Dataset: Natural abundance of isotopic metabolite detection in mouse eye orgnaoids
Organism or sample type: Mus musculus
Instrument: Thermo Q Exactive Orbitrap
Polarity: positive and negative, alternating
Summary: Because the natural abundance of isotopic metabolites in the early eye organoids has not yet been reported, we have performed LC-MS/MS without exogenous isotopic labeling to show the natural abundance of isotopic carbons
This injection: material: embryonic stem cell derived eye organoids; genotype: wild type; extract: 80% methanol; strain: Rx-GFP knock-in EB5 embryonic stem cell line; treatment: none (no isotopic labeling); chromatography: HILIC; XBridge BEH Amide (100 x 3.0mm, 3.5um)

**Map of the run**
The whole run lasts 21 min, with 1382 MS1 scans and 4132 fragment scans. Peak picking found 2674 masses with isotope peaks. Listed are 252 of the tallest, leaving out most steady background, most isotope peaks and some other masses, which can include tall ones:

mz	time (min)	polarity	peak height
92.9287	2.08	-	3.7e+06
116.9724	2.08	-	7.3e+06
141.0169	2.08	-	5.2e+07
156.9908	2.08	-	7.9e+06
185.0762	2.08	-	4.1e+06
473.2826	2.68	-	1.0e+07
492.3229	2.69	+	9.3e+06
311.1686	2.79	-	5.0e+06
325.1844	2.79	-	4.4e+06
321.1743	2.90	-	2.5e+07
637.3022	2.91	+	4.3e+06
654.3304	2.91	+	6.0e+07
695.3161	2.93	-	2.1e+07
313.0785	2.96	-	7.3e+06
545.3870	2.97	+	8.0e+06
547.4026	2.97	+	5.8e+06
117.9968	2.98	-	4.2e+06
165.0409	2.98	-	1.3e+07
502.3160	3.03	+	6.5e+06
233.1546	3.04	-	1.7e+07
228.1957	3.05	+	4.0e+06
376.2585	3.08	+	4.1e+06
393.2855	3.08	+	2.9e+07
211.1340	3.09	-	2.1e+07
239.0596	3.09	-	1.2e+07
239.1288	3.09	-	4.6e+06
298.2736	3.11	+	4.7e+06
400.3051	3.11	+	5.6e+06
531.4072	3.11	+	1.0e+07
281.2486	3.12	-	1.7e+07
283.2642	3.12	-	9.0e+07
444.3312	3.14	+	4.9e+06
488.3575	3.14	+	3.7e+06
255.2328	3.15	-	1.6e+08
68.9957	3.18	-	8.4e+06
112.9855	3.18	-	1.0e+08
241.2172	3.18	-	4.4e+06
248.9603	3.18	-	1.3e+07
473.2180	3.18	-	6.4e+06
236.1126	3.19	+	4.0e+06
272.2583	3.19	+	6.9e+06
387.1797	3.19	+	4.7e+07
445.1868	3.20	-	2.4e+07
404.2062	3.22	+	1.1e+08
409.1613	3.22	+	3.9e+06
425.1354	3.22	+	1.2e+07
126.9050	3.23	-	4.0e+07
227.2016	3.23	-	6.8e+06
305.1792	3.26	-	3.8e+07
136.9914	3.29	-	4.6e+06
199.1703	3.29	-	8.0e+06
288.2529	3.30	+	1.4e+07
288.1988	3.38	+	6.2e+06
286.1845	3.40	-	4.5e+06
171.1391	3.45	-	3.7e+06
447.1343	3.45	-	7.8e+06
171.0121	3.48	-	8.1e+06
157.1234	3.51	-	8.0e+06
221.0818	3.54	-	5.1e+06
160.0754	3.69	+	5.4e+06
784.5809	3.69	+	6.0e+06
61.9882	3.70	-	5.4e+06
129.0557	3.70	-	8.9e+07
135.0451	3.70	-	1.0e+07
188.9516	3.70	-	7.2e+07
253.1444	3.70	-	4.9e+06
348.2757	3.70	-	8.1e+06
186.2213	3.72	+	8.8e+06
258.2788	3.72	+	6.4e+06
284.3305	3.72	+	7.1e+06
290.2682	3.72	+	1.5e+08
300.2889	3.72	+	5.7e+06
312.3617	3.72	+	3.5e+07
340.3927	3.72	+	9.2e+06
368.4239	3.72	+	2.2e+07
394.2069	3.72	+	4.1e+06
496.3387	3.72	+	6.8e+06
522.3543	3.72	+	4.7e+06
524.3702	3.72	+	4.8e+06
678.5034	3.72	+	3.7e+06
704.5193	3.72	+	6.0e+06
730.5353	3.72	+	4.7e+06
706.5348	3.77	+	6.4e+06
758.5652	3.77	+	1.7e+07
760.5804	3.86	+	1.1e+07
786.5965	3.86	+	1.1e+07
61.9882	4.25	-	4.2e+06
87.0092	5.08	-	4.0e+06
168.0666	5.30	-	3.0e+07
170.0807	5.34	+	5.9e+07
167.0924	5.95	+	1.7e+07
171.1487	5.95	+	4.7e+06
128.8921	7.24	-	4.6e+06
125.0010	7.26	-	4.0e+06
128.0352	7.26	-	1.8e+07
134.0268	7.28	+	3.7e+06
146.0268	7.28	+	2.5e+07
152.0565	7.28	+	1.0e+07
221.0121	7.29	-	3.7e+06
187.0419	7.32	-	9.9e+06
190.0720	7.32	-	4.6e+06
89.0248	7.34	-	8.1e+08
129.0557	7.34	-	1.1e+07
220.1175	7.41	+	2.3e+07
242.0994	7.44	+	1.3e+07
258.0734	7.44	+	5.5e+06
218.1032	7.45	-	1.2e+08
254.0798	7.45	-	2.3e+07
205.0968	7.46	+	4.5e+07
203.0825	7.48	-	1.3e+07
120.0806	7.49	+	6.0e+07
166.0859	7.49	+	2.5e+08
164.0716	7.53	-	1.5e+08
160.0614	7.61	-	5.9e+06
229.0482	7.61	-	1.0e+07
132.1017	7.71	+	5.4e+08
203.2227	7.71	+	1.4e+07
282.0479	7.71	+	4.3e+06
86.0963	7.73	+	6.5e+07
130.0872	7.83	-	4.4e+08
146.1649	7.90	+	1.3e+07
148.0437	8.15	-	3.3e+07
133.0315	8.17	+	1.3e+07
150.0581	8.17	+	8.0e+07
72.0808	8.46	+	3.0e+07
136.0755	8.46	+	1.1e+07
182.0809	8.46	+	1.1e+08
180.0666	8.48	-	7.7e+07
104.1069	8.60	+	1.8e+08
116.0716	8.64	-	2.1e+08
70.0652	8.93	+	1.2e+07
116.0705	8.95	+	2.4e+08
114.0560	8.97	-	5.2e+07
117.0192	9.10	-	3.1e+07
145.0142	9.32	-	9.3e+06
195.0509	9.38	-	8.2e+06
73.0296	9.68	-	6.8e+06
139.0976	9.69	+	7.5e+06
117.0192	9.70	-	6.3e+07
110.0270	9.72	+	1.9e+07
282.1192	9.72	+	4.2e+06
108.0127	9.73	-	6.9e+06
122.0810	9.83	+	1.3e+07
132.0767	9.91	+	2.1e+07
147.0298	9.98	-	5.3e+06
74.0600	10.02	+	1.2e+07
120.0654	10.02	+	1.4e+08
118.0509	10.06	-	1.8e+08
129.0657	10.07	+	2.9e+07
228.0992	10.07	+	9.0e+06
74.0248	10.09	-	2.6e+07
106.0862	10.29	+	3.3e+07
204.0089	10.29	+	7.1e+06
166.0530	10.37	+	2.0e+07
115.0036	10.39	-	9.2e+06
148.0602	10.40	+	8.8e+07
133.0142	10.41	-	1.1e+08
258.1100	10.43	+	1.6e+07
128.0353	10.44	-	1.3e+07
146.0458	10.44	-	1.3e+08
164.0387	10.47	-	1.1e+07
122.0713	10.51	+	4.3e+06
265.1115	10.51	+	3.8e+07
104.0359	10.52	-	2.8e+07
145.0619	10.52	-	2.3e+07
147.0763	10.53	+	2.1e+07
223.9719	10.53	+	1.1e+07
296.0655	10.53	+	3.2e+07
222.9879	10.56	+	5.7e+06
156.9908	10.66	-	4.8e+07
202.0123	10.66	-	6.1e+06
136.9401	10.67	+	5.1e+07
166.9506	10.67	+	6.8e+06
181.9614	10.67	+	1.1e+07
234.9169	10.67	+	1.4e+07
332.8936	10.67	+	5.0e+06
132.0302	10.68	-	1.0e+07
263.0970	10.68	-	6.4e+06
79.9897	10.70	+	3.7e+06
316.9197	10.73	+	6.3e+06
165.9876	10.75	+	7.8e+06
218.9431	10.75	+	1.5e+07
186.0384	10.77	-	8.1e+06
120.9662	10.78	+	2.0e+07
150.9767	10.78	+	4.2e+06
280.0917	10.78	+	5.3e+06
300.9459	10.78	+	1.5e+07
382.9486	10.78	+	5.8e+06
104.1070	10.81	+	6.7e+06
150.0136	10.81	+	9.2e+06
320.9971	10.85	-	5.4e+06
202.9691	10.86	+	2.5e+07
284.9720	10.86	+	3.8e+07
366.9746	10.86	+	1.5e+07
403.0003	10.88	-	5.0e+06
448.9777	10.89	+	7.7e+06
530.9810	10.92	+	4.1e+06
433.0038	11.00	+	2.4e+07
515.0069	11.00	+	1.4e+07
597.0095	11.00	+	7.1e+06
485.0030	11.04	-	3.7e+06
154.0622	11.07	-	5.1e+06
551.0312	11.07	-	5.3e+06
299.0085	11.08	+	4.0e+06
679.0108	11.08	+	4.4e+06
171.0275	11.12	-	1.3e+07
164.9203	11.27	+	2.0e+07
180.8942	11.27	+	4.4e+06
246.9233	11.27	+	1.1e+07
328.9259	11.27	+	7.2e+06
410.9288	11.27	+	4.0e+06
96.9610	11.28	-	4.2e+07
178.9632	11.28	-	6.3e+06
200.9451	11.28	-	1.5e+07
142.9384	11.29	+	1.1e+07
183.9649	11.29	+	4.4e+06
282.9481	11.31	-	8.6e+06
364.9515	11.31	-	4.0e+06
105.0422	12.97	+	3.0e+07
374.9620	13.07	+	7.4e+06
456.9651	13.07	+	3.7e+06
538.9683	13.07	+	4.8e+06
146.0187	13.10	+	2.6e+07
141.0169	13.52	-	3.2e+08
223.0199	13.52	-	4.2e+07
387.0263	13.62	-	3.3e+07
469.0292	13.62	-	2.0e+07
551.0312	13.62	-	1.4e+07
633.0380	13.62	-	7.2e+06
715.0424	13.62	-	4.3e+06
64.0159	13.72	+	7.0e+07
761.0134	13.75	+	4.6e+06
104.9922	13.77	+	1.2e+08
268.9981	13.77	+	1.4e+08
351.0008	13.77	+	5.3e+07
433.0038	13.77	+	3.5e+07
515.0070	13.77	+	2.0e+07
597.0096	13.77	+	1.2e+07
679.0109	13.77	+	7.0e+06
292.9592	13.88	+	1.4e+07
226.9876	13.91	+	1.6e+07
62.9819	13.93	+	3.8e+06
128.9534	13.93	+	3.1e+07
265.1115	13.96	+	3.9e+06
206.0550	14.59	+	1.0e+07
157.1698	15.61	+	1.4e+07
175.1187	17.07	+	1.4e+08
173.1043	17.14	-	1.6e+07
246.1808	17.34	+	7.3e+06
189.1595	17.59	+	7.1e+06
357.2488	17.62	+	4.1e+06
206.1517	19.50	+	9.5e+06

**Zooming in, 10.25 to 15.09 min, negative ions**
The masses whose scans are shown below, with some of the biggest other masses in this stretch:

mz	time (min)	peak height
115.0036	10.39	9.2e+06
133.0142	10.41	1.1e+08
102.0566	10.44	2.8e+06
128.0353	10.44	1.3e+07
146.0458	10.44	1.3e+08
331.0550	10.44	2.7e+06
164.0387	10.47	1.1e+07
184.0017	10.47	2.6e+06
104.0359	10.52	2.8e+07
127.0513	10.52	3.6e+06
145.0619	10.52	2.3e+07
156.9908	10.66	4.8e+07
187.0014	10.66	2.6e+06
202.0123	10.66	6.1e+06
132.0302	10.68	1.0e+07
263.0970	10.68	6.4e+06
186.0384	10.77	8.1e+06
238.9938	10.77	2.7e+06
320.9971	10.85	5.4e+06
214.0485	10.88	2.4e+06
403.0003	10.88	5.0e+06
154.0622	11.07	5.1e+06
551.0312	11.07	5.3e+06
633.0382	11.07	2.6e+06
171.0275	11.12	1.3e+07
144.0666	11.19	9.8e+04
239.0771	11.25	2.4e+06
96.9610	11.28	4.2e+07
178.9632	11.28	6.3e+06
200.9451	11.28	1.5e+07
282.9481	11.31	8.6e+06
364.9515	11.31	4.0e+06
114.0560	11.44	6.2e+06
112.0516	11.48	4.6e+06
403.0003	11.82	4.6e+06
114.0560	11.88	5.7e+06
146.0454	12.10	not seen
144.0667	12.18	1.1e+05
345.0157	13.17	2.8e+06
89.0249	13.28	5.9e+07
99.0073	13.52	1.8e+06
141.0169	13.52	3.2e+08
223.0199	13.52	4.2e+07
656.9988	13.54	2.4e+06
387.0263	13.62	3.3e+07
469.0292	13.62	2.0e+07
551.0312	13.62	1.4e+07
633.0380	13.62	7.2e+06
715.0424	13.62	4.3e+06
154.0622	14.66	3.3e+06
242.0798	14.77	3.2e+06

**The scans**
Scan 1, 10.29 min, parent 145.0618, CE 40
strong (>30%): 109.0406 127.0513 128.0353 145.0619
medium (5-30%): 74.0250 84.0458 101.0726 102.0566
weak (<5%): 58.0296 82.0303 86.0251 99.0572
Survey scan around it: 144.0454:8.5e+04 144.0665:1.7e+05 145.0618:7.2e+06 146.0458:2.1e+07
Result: Level 2: Glutamine | C5H10N2O3 | [M-H]- | NC(CCC(N)=O)C(=O)O The spectrum does not separate it from Ala-gly (CC(N)C(=O)NCC(=O)O). Class: Carboxylic acids and derivatives.
Peak assignments:
145.0619 precursor
128.0353 C5H6NO3- loss of NH3
127.0513 C5H7N2O2- loss of H2O
109.0406 C5H5N2O- loss of 2 H2O
101.0726 C4H9N2O- loss of CO2
84.0458 C4H6NO- loss of CH3NO2
74.0250 C2H4NO2- loss of C3H5NO

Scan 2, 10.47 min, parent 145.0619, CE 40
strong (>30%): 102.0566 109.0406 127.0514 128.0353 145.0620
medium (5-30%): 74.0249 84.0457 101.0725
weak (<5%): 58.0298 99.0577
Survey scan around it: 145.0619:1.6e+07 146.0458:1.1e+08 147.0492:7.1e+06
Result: Level 2: Glutamine | C5H10N2O3 | [M-H]- | NC(=O)CCC(N)C(=O)O Could also be Ala-gly (CC(N)C(=O)NCC(=O)O).
Peak assignments:
145.0620 precursor
128.0353 C5H6NO3- loss of NH3
127.0514 C5H7N2O2- loss of H2O
109.0406 C5H5N2O- loss of 2 H2O
101.0725 C4H9N2O- loss of CO2
84.0457 C4H6NO- loss of CH3NO2
74.0249 C2H4NO2- loss of C3H5NO

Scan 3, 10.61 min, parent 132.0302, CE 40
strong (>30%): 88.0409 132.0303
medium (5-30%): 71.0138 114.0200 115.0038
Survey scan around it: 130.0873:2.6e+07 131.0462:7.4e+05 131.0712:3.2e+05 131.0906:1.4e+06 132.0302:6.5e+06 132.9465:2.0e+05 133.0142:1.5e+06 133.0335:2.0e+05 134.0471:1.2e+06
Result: Aspartic acid, NC(CC(=O)O)C(=O)O; C4H7NO4, [M-H]-. No standard was run. Estimated probability 0.97. Likely class: Carboxylic acids and derivatives.
Ranked candidates for C4H7NO4 [M-H]-:
Aspartic acid, NC(CC(=O)O)C(=O)O (97%)
something else (3%)
Peak assignments:
132.0303 precursor
115.0038 C4H3O4- loss of NH3
114.0200 C4H4NO3- loss of H2O
88.0409 C3H6NO2- loss of CO2
71.0138 C3H3O2- loss of CH3NO2

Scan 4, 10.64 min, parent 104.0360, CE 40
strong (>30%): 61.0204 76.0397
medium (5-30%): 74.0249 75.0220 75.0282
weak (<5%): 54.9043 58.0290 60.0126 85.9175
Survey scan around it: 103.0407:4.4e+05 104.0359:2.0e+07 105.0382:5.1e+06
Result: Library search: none. No confident formula. Losses from the precursor: CH2O to 74.0249. Fragments with one fitting formula: 74.0249 C2H4NO2-.

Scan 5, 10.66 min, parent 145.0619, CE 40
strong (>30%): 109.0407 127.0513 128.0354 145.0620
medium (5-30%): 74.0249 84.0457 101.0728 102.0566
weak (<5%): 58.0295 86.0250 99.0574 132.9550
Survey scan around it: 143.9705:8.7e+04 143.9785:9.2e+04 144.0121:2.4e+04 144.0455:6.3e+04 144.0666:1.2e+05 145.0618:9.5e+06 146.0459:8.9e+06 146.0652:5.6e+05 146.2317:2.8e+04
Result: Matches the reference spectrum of Glutamine. Formula C5H10N2O3, ion [M-H]-, structure NC(=O)CCC(N)C(=O)O. The isomer Ala-gly (CC(N)C(=O)NCC(=O)O) fits about as well.
Peak assignments:
145.0620 precursor
128.0354 C5H6NO3- loss of NH3
127.0513 C5H7N2O2- loss of H2O
109.0407 C5H5N2O- loss of 2 H2O
101.0728 C4H9N2O- loss of CO2
84.0457 C4H6NO- loss of CH3NO2
74.0249 C2H4NO2- loss of C3H5NO

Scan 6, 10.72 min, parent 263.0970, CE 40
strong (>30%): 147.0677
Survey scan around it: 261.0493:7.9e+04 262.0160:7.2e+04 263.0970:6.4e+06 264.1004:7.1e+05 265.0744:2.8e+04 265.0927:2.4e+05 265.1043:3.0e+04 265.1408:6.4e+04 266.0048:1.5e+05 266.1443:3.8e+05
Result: Ion C12H15N4OS-, likely [M-H]- of C12H16N4OS; structure open. Estimated probability 0.97.
Peak assignments:
147.0677 C7H7N4-

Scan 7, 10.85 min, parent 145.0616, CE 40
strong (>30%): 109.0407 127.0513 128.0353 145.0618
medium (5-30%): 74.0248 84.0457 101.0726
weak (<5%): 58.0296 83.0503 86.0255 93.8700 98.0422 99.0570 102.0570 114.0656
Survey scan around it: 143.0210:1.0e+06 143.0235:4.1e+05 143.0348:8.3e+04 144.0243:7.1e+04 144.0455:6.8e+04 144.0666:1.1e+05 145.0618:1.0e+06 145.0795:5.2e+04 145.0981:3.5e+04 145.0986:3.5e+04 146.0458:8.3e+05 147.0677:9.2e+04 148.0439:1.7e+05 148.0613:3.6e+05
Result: Glutamine, C5H10N2O3, [M-H]-, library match (level 2). SMILES NC(=O)CCC(N)C(=O)O. (Organic acids and derivatives > Carboxylic acids and derivatives).
Peak assignments:
145.0618 precursor
128.0353 C5H6NO3- loss of NH3
127.0513 C5H7N2O2- loss of H2O
109.0407 C5H5N2O- loss of 2 H2O
101.0726 C4H9N2O- loss of CO2
84.0457 C4H6NO- loss of CH3NO2
74.0248 C2H4NO2- glycinate

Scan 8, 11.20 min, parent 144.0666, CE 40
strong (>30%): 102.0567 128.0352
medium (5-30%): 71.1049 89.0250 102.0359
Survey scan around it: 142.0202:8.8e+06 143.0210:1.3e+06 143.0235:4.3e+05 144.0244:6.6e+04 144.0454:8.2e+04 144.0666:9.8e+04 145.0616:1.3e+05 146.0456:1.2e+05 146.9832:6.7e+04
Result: Ion C6H10NO3-, likely [M-H]- of C6H11NO3; structure open. Estimated probability 0.96.
Ranked candidates for C6H11NO3 [M-H]-:
4-acetamidobutanoate, CC(=O)NCCCC(=O)O (8%)
2-acetamidobutanoic acid, CCC(NC(C)=O)C(=O)O (7%)
something else (85%)
Peak assignments:
128.0352 C5H6NO3- loss of CH4
102.0567 C4H8NO2- loss of C2H2O
89.0250 C3H5O3- loss of C3H5N

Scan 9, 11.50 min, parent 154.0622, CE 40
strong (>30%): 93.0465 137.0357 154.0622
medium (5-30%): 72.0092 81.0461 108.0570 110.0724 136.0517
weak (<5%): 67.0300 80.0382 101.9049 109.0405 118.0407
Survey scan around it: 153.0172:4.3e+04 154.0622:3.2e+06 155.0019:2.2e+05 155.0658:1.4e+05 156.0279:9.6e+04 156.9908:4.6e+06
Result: Level 2: histidine | C6H9N3O2 | [M-H]- | NC(Cc1cnc[nH]1)C(=O)O Regioisomers cannot be ruled out by MS2. Class: Organic acids and derivatives / Carboxylic acids and derivatives.
Peak assignments:
154.0622 precursor
137.0357 C6H5N2O2- loss of NH3
136.0517 C6H6N3O- loss of H2O
118.0407 C6H4N3- loss of 2 H2O
110.0724 C5H8N3- loss of CO2
109.0405 C5H5N2O- loss of CH3NO
108.0570 C5H6N3- loss of CH2O2
93.0465 C5H5N2- loss of CH3NO2
81.0461 C4H5N2- loss of C2H3NO2
80.0382 C4H4N2-•
72.0092 C2H2NO2- loss of C4H6N2
67.0300 C3H3N2- loss of C3H5NO2

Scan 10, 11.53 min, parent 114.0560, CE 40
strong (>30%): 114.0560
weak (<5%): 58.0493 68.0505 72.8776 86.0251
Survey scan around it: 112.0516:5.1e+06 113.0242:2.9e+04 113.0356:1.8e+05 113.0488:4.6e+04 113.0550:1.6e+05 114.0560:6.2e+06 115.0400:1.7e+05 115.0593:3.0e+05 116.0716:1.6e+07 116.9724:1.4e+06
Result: Ion formula C5H8NO2-; adduct and structure open. Estimated probability 1.00.
Peak assignments:
114.0560 precursor
86.0251 C3H4NO2- loss of C2H4
68.0505 C4H6N- loss of CH2O2

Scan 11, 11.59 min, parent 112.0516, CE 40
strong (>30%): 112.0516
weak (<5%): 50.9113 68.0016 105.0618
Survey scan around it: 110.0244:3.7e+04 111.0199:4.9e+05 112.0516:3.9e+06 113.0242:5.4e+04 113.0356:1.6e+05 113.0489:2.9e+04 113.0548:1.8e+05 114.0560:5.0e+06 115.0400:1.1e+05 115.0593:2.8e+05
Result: Ion C4H6N3O-, likely [M-H]- of C4H7N3O; structure open. Estimated probability 0.91.
Peak assignments:
112.0516 precursor
68.0016 C2N2O-•

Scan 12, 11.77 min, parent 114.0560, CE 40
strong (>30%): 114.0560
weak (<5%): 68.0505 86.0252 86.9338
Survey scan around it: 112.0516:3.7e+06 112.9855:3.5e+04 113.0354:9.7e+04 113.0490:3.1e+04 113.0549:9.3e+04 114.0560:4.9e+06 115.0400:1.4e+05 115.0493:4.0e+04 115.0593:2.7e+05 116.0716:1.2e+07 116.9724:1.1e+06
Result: Ion formula C5H8NO2-; adduct and structure open. Estimated probability 1.00.
Peak assignments:
114.0560 precursor
86.0252 C3H4NO2- loss of C2H4
68.0505 C4H6N- loss of CH2O2

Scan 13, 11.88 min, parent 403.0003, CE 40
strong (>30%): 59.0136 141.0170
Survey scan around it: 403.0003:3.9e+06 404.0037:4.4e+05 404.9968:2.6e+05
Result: Probably not a sample metabolite as such: salt cluster ion, C8H15O12PNa3-. Estimated probability 0.97.

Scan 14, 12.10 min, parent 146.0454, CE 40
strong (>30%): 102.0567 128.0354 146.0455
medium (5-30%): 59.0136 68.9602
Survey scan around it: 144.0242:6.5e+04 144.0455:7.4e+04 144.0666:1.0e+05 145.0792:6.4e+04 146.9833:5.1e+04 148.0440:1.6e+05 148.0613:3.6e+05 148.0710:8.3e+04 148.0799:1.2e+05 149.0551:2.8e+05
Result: [M-H]- of C5H9NO4; probably glutamic acid, NC(CCC(=O)O)C(=O)O or a near isomer. Estimated probability 0.74. Likely class: Carboxylic acids and derivatives.
Ranked candidates for C5H9NO4 [M-H]-:
glutamic acid, NC(CCC(=O)O)C(=O)O (43%)
something else (57%)
Peak assignments:
146.0455 precursor
128.0354 C5H6NO3- loss of H2O
102.0567 C4H8NO2- loss of CO2
59.0136 C2H3O2- loss of C3H5NO2

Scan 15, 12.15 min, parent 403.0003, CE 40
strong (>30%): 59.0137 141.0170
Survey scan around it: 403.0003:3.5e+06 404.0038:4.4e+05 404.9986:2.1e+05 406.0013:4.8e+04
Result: Probably not a sample metabolite as such: salt cluster ion, C8H15O12PNa3-. Estimated probability 0.97.

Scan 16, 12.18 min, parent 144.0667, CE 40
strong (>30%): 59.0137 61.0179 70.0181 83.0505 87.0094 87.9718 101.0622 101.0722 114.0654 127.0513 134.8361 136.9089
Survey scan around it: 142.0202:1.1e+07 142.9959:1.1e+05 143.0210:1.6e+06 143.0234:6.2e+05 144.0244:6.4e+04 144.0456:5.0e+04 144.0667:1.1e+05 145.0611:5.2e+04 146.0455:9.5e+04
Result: Ion formula C6H10NO3-; adduct and structure open. The spectrum may be mixed.

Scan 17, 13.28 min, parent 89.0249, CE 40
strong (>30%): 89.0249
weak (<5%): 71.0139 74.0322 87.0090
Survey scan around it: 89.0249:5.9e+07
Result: Ion C3H5O3-, likely [M-H]- of C3H6O3; structure open.

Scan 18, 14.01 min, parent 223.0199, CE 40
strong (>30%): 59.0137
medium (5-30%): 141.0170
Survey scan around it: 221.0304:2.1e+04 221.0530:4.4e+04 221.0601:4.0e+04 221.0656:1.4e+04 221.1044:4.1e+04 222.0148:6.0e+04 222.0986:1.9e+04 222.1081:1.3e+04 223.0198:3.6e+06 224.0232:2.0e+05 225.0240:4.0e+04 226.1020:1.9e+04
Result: Probably not a sample metabolite as such: salt cluster ion, C6H9O6Na2-. Estimated probability 0.97.

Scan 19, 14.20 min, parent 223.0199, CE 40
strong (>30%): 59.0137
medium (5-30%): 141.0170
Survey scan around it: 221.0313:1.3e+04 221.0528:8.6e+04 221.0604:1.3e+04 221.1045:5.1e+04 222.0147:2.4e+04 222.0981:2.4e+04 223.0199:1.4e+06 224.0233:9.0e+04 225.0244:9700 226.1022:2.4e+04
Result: Probably not a sample metabolite as such: salt cluster ion, C6H9O6Na2-. Estimated probability 0.97.

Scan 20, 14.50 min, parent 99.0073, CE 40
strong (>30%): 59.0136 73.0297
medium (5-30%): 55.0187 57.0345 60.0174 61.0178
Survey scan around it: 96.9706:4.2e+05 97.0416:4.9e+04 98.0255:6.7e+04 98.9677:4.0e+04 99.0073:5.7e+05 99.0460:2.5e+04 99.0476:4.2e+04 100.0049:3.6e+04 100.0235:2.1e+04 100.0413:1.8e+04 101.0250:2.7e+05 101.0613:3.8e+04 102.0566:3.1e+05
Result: Tentative composition C4H3O3-. Much of the strong signal is not assigned to this ion.

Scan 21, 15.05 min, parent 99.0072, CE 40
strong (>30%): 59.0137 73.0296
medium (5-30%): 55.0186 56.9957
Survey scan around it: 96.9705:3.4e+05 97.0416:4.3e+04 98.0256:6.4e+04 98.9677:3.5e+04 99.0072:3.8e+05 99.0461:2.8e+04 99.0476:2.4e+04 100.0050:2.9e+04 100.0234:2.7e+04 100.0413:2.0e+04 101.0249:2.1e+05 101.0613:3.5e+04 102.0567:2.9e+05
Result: Tentative composition C4H3O3-. Much of the strong signal is not assigned to this ion.

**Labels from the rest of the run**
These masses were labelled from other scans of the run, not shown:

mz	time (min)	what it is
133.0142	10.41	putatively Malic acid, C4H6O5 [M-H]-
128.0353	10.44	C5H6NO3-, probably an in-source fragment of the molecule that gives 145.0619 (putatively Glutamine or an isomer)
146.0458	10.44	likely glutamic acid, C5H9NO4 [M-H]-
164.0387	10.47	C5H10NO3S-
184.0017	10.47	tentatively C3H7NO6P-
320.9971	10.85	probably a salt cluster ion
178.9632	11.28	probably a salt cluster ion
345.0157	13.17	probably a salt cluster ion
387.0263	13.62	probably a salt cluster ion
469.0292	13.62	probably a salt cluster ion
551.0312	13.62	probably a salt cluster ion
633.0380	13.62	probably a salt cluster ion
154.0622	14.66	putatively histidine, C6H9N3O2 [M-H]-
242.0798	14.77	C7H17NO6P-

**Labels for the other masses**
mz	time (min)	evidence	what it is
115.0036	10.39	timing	probably [M-H-H2O]- of the molecule that gives 133.0142 (putatively Malic acid)
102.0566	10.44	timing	probably an in-source fragment of the molecule that gives 145.0619 (putatively Glutamine or an isomer)
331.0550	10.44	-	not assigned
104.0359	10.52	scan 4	not assigned
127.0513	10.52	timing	probably [M-H-H2O]- of the molecule that gives 145.0619 (putatively Glutamine or an isomer)
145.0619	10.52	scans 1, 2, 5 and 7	putatively Glutamine or an isomer, C5H10N2O3 [M-H]-
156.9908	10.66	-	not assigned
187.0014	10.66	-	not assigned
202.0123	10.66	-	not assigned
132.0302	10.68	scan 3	Aspartic acid, C4H7NO4 [M-H]-
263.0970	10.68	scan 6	probably C12H16N4OS [M-H]-
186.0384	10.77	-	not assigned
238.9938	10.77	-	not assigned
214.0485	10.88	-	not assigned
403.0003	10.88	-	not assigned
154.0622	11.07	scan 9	putatively histidine, C6H9N3O2 [M-H]-
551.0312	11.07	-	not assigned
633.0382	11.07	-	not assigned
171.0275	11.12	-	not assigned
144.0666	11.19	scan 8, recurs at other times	probably C6H11NO3 [M-H]- (perhaps background, or a peak's tail)
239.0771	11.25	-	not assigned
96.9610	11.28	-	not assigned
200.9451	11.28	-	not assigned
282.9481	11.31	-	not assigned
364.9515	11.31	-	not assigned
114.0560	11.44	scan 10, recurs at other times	C5H8NO2- (perhaps background, or a peak's tail)
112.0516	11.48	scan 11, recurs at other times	probably C4H7N3O [M-H]- (perhaps background, or a peak's tail)
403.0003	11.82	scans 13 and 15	probably a salt cluster ion
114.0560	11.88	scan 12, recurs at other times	C5H8NO2- (perhaps background, or a peak's tail)
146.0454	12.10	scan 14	likely glutamic acid or an isomer, C5H9NO4 [M-H]- (not in the survey scan, so doubtful)
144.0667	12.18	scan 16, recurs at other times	probably C6H10NO3- (the spectrum may be mixed) (perhaps background, or a peak's tail)
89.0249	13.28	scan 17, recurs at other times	probably C3H6O3 [M-H]- (perhaps background, or a peak's tail)
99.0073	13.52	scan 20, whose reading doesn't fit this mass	not assigned
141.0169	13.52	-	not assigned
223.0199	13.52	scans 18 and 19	probably a salt cluster ion
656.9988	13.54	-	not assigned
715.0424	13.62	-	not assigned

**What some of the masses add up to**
- At 10.41 min, 2 masses probably come from one molecule, putatively Malic acid (C4H6O5): 133.0142 [M-H]- and 115.0036 [M-H-H2O]-.
- At 10.52 min, 4 masses probably come from one molecule, putatively Glutamine or an isomer (C5H10N2O3): 145.0619 [M-H]-, 127.0513 [M-H-H2O]-, 102.0566 fragment and 128.0353 fragment.